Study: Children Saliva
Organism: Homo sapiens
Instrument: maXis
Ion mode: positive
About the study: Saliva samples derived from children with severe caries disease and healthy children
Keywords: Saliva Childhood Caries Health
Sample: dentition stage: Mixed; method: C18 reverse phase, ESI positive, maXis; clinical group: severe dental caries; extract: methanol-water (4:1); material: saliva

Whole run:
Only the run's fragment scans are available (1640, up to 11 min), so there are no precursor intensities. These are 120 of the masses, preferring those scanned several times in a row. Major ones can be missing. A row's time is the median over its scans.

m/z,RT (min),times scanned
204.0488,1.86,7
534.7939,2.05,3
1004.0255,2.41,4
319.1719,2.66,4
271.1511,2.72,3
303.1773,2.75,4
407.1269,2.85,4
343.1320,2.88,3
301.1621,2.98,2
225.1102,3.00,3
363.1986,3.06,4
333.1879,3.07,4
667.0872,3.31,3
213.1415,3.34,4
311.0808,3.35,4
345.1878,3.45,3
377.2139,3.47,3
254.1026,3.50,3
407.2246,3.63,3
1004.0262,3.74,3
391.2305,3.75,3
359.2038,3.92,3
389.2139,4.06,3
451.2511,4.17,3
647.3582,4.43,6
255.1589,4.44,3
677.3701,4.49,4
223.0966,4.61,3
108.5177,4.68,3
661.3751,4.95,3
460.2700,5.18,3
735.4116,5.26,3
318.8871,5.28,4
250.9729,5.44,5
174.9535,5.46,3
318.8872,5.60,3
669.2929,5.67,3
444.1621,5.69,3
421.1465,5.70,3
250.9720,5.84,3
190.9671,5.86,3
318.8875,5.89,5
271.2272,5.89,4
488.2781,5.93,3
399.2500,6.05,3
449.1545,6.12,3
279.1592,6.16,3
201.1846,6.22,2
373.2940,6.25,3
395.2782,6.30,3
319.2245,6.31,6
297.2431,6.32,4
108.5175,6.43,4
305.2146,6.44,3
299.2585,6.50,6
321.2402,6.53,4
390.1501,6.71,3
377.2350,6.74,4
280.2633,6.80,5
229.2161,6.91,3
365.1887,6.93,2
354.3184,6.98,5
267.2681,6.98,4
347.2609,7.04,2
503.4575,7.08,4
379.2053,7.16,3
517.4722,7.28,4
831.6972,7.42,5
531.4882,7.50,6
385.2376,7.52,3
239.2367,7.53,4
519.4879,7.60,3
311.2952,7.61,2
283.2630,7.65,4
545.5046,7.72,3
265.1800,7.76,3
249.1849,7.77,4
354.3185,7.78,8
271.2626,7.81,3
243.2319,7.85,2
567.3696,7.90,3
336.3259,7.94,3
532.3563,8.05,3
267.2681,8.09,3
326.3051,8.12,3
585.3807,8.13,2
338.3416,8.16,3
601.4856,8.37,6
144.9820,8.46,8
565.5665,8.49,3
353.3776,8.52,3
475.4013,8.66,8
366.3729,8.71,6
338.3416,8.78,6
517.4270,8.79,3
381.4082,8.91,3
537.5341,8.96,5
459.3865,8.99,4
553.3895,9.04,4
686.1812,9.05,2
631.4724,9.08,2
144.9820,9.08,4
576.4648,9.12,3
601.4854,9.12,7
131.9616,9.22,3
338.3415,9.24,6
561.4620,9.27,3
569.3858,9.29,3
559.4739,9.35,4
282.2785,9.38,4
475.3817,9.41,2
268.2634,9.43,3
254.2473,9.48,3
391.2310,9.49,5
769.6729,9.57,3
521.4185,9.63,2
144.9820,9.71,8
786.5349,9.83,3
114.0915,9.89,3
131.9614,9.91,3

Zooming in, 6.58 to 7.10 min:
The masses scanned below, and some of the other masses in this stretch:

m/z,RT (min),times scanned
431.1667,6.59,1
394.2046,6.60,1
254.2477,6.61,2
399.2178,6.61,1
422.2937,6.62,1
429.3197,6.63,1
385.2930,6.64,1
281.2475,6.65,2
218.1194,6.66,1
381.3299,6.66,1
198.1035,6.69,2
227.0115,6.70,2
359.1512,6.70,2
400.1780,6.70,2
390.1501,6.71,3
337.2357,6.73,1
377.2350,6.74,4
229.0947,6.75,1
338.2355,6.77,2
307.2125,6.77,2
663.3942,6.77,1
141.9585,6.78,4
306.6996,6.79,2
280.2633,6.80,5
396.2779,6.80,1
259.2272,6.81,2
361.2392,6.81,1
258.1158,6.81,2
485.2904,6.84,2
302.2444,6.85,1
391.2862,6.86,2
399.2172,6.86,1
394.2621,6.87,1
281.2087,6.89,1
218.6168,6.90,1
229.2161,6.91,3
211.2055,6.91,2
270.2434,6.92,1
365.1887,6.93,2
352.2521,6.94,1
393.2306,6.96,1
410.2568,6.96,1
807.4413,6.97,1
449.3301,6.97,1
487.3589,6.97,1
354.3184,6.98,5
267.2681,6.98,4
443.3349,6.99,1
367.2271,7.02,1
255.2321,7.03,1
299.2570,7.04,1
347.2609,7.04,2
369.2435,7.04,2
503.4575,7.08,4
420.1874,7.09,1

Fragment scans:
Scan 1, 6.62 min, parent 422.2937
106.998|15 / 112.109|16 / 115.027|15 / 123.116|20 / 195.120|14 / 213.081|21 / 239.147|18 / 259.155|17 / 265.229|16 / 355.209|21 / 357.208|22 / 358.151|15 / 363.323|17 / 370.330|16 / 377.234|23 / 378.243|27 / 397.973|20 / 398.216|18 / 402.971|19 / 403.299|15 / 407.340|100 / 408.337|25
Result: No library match. No formula scored well. Losses from the precursor: C2H7N to 377.234. By mass alone: 123.116 C9H15+.

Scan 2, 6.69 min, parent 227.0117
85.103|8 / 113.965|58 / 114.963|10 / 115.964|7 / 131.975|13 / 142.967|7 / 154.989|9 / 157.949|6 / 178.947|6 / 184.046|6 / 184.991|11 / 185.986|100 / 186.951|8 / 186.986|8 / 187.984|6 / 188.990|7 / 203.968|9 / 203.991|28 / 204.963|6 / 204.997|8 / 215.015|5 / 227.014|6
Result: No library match. Tentative formulas, best first: C8H7N2O4S+ 0.44.

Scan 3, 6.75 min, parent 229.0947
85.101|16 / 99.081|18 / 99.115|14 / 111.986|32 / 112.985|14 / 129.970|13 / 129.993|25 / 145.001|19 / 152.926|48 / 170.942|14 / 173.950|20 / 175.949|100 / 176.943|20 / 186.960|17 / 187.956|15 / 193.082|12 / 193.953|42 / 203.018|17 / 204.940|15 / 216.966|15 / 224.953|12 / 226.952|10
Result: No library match. No formula scored well. By mass alone: 99.081 C6H11O+.

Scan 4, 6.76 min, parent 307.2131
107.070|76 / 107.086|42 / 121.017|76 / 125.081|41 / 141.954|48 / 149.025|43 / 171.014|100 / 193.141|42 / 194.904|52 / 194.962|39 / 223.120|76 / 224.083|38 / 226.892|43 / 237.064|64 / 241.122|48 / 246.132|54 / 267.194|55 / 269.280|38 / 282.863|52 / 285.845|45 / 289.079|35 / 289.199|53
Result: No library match. No formula scored well. By mass alone: 107.086 C8H11+, 107.070 C4H11O3+.

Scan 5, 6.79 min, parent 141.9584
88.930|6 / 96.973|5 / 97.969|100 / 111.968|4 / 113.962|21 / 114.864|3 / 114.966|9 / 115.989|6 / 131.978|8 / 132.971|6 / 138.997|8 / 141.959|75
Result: Likely inorganic or metal-containing ion.

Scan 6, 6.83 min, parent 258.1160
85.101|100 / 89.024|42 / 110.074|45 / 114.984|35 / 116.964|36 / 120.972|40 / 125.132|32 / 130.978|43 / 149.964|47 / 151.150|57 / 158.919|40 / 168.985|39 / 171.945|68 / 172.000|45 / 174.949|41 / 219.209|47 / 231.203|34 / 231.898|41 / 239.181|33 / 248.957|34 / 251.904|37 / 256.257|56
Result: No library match. No formula scored well. By mass alone: 125.132 C9H17+, 85.101 C6H13+.

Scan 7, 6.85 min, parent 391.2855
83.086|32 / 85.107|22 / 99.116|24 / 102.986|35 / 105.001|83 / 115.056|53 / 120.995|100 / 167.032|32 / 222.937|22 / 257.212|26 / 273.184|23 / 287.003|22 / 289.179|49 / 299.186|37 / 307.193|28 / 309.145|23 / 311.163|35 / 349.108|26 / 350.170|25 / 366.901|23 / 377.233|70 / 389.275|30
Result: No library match. No formula scored well. By mass alone: 99.116 C7H15+, 83.086 C6H11+.

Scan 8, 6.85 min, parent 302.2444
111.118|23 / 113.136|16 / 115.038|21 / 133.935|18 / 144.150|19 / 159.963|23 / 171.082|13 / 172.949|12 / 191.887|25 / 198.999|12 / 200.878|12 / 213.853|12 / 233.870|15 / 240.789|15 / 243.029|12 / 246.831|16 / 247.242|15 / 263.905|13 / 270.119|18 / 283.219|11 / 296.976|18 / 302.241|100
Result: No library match. No formula scored well. By mass alone: 144.150 C7H18N3+, 115.038 C5H7O3+.

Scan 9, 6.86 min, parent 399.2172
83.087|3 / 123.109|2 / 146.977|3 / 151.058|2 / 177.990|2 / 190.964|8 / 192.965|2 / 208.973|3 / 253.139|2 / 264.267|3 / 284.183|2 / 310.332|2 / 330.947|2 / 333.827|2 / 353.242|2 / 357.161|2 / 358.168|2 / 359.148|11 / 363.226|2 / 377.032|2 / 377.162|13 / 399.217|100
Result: Ion formula probably C19H36NaO5S+. Another ion of the same compound would help confirm this.

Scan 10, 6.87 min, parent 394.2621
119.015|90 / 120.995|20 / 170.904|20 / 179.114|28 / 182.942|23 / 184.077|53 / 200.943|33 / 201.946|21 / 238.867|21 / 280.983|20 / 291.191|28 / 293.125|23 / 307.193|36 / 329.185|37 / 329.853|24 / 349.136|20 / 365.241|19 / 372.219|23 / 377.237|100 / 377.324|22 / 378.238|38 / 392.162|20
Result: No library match. Tentative formulas, best first: C19H40NO5S+ 0.31.

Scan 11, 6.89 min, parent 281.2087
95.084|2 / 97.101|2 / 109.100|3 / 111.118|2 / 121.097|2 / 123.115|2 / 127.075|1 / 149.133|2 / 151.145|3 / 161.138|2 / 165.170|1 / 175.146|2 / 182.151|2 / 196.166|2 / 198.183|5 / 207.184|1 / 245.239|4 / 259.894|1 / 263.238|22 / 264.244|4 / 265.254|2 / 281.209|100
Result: Ion formula C15H30NaO3+; adduct and structure open. Another ion of the same compound would help confirm this.

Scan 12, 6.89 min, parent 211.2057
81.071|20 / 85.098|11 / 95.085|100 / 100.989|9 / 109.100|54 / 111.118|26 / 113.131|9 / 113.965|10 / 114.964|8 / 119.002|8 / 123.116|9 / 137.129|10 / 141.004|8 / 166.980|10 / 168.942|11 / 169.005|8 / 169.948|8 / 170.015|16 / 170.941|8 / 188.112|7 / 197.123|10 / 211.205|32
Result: Likely formula C14H26O ([M+H]+, ion C14H27O+).
Peaks: 211.205 C14H27O+ (precursor); 123.116 C9H15+ (C5H12O lost); 111.118 C8H15+; 95.085 C7H11+; 81.071 C6H9+

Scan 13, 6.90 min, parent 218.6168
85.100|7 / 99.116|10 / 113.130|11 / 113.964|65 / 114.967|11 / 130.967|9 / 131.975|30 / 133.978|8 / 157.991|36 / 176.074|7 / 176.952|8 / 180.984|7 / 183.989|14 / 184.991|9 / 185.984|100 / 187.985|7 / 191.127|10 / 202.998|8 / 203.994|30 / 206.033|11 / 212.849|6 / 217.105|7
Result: Likely inorganic or metal-containing ion. This scan alone may not settle the call.

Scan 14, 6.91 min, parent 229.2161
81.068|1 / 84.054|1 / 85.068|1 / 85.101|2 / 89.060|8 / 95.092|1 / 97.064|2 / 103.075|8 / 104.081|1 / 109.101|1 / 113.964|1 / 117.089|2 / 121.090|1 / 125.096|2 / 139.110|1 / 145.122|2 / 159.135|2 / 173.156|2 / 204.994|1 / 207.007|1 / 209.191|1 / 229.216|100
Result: Probably FA 14:0, C14H28O2, as [M+H]+.
Peaks: 229.216 C14H29O2+ (precursor); 145.122 C8H17O2+ (C6H12 lost); 125.096 C8H13O+; 109.101 C8H13+; 103.075 C5H11O2+; 97.064 C6H9O+; 85.101 C6H13+

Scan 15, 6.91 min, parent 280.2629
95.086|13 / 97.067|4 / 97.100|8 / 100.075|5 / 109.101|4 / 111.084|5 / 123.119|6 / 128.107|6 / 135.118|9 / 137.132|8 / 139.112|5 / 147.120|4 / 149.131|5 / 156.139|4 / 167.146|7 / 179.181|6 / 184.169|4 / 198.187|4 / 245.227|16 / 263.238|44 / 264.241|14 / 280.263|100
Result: A weak lead: FA 18:2 amide, C18H33NO, [M+H]+.
Peaks: 280.263 C18H34NO+ (precursor); 263.238 C18H31O+ (NH3 lost); 245.227 C18H29+ (H2O + NH3 lost); 184.169 C11H22NO+ (C7H12 lost); 139.112 C9H15O+; 137.132 C10H17+; 135.118 C10H15+; 128.107 C7H14NO+; 109.101 C8H13+; 100.075 C5H10NO+; 95.086 C7H11+

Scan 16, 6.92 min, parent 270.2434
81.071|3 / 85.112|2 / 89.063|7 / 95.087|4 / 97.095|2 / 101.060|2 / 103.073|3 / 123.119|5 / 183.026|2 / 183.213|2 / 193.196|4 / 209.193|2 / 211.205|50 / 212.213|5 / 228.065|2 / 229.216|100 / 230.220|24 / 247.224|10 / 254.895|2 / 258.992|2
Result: Ion formula probably C16H32NO2+.
Peaks: 229.216 C14H29O2+ (C2H3N lost); 211.205 C14H27O+ (C2H5NO lost)

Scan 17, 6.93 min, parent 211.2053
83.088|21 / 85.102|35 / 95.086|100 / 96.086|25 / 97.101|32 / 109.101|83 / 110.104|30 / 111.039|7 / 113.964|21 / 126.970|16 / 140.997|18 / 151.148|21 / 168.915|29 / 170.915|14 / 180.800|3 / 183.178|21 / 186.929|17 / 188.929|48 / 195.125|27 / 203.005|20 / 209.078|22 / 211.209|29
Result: Likely 7E-Tetradecen-2-one, CCCCCCC=CCCCCC(C)=O or a close isomer (C14H26O, [M+H]+). Some main peaks are unassigned, so the spectrum may be mixed.

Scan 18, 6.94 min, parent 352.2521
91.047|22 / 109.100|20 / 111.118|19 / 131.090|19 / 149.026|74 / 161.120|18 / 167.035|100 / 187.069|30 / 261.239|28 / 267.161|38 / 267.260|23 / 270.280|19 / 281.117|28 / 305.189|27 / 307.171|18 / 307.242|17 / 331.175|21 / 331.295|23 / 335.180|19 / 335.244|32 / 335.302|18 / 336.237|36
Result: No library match. No formula scored well. By mass alone: 109.100 C8H13+.

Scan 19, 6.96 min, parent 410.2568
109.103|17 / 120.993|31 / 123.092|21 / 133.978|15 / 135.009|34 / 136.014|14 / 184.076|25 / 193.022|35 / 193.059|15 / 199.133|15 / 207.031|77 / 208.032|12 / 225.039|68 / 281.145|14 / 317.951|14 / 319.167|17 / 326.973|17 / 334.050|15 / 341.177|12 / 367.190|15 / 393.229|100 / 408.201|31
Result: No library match. No formula scored well. Losses from the precursor: NH3 to 393.229. By mass alone: 123.092 C7H11N2+.

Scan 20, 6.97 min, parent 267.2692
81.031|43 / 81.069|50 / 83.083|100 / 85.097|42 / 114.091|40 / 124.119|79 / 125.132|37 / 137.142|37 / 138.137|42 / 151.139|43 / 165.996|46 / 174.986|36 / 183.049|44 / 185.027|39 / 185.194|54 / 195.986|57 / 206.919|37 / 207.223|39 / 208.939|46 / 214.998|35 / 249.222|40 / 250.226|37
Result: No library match. No formula scored well. By mass alone: 125.132 C9H17+.

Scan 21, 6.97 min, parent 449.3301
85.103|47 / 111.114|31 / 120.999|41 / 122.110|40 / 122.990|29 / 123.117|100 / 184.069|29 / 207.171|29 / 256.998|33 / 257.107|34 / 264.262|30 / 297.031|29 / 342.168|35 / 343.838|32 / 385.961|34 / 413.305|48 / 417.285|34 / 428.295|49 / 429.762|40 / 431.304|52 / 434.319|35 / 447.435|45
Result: Ion formula probably C27H45O5+. This scan alone may not settle the call. Some main peaks are unassigned, so the spectrum may be mixed.

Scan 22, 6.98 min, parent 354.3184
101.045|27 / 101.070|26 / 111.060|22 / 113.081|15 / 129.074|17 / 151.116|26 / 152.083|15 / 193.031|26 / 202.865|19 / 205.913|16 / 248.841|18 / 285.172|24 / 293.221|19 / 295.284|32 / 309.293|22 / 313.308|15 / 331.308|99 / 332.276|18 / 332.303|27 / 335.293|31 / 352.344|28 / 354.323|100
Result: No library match. No formula scored well. By mass alone: 113.081 C4H9N4+, 101.070 C4H9N2O+.

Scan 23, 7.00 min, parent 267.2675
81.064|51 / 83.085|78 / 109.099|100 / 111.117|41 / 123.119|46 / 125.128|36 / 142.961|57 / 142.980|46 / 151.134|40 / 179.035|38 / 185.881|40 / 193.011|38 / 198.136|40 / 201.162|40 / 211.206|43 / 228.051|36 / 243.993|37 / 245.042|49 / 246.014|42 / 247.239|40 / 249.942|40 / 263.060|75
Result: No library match. No formula scored well. By mass alone: 111.117 C8H15+, 83.085 C6H11+.

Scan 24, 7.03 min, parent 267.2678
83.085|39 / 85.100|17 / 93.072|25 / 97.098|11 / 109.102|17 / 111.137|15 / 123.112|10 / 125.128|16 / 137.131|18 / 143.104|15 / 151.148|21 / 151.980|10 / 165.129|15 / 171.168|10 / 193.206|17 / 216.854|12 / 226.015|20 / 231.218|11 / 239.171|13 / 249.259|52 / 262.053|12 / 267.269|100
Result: Ion formula C18H35O+; adduct and structure open.

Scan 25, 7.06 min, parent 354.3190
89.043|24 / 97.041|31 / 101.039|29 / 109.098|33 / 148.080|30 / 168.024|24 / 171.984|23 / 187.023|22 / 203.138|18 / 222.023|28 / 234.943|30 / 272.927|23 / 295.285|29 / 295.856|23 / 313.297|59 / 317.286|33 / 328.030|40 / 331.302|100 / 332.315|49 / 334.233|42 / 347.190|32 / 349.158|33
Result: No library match. No formula scored well. By mass alone: 101.039 C8H5+, 97.041 C4H5N2O+.

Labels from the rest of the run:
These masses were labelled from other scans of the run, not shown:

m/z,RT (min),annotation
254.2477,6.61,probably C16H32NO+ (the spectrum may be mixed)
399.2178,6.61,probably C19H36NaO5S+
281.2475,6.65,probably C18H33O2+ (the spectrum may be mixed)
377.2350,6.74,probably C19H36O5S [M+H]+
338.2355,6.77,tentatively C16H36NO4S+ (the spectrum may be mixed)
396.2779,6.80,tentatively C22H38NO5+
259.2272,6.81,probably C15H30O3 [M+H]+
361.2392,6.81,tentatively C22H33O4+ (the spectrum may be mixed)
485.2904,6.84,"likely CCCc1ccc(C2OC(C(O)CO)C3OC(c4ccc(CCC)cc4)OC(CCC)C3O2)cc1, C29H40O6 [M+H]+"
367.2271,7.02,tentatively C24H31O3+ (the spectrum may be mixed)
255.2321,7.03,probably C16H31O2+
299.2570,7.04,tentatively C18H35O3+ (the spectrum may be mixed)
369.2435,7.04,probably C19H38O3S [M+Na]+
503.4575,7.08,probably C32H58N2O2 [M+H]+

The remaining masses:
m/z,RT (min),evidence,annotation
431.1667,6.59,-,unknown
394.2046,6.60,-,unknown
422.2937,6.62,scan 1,unknown
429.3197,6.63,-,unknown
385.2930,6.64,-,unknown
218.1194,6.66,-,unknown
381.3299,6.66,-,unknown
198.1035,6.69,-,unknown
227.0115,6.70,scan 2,unknown
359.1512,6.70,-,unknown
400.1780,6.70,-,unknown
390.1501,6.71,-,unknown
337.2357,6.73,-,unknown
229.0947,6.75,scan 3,unknown
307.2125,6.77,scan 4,unknown
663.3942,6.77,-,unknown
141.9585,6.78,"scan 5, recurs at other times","probably an inorganic or metal-containing ion (perhaps background, or a peak's tail)"
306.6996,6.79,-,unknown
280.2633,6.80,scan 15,"tentatively FA 18:2 amide, C18H33NO [M+H]+"
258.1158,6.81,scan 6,unknown
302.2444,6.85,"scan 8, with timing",probably [M+Na]+ of the molecule that gives 280.2633 (tentatively FA 18:2 amide)
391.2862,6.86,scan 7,unknown
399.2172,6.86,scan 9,tentatively C19H36NaO5S+
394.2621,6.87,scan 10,unknown
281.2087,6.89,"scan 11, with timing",probably [M+Na]+ of the molecule that gives 259.2272 (C15H30O3)
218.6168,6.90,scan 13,probably an inorganic or metal-containing ion
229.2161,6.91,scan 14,"likely FA 14:0, C14H28O2 [M+H]+"
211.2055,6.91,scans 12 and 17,"likely 7E-Tetradecen-2-one or an isomer, C14H26O [M+H]+ (the spectrum may be mixed)"
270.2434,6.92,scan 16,tentatively C16H32NO2+
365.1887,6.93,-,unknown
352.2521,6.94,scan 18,unknown
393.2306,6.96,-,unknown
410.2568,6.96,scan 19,unknown
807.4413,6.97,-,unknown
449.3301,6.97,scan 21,tentatively C27H45O5+ (the spectrum may be mixed)
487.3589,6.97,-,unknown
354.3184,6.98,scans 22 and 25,unknown
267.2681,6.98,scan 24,probably C18H35O+
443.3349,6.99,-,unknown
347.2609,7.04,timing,probably [M+H]+ of the molecule that gives 369.2435 (C19H38O3S)
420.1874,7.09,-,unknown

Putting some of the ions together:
- At 6.80 min, 2 masses probably come from one molecule, tentatively FA 18:2 amide (C18H33NO): 280.2633 [M+H]+ and 302.2444 [M+Na]+.
- At 6.81 min, 2 masses probably come from one molecule, C15H30O3: 259.2272 [M+H]+ and 281.2087 [M+Na]+.
- At 7.04 min, 2 masses probably come from one molecule, C19H38O3S: 369.2435 [M+Na]+ and 347.2609 [M+H]+.